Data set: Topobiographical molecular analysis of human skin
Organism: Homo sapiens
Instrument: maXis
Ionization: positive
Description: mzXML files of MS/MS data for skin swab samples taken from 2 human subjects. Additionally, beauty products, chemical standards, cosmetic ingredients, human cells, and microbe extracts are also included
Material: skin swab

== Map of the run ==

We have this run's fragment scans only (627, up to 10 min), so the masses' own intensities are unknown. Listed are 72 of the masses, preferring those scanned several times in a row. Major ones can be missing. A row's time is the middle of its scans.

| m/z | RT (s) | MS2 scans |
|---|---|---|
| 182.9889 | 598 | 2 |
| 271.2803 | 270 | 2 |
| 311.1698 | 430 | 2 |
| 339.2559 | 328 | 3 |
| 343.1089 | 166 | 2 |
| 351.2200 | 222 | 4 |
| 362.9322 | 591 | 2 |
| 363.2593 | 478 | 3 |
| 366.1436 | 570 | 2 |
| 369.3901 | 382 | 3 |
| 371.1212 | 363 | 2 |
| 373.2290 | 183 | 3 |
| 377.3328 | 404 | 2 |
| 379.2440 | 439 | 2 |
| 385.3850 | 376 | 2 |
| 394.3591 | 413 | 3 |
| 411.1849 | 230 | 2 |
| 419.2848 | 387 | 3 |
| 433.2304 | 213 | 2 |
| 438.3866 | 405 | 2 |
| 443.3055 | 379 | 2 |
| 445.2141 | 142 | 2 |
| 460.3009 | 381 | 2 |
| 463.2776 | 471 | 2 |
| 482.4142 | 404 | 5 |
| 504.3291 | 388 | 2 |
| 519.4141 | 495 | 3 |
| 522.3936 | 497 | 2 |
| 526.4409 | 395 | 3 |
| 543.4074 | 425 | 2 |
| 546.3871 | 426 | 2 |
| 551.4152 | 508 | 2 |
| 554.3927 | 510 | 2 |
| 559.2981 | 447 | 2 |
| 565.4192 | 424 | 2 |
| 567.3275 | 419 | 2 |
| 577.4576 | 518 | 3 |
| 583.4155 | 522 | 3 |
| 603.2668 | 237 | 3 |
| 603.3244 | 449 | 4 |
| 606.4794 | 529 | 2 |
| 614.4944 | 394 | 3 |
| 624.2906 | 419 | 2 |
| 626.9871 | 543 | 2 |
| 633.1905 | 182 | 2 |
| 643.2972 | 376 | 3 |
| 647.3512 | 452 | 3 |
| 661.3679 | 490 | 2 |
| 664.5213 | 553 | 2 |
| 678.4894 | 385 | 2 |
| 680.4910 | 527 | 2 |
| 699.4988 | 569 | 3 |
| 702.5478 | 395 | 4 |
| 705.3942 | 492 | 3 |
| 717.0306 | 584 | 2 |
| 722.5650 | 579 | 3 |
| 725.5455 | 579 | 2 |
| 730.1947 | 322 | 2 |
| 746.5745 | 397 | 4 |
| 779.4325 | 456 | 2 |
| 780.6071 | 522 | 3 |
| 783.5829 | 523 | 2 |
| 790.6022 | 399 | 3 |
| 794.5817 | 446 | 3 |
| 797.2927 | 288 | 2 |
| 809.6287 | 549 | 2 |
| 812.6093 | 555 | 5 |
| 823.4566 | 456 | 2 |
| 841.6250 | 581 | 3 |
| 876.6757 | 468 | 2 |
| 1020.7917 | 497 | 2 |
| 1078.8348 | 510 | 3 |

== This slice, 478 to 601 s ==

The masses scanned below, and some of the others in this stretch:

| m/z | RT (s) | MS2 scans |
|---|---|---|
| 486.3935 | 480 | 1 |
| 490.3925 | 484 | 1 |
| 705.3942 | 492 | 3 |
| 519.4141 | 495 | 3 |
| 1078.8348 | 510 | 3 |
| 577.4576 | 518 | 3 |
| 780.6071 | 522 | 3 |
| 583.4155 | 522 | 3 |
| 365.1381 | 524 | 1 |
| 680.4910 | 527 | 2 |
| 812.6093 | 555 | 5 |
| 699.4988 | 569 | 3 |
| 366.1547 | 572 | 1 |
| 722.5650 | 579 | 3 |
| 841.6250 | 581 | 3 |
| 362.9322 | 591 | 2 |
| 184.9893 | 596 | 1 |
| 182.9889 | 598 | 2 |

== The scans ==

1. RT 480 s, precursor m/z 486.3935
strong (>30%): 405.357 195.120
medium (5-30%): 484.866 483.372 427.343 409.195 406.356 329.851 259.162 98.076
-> Best ion formula, uncertain: C31H52NO3+. Another ion of the same compound would help confirm this.

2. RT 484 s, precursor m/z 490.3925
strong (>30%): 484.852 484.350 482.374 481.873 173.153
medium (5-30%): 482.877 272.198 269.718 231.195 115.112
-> Best ion formula, uncertain: C30H52NO4+. This scan alone may not settle the call. Some main peaks are unassigned, so the spectrum may be mixed.

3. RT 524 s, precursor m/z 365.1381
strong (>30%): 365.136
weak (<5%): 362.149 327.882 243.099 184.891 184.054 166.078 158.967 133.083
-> Best ion formula, uncertain: C20H22NaO5+. This scan alone may not settle the call.

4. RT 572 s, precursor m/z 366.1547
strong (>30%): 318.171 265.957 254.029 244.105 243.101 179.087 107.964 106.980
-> Best ion formula, uncertain: C16H25NNaO7+. Another ion of the same compound would help confirm this.

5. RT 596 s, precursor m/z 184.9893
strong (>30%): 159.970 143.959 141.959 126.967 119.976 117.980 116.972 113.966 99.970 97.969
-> Reads as inorganic or metal-containing ion.

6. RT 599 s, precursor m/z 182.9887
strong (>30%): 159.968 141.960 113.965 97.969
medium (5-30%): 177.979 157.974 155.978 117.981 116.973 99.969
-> Reads as inorganic or metal-containing ion.

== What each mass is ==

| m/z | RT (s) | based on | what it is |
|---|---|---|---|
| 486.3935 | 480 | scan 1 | tentatively C31H52NO3+ |
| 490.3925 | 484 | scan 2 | tentatively C30H52NO4+ (the spectrum may be mixed) |
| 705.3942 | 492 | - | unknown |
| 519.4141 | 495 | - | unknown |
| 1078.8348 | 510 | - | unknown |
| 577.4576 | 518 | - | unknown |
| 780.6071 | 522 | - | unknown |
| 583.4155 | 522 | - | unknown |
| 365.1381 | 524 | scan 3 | tentatively C20H22NaO5+ |
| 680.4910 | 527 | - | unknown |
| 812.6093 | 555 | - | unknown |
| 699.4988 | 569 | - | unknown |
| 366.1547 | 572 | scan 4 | tentatively C16H25NNaO7+ |
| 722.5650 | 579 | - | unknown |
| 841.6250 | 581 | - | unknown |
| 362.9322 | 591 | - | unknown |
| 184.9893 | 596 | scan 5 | probably an inorganic or metal-containing ion |
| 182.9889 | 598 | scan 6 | probably an inorganic or metal-containing ion |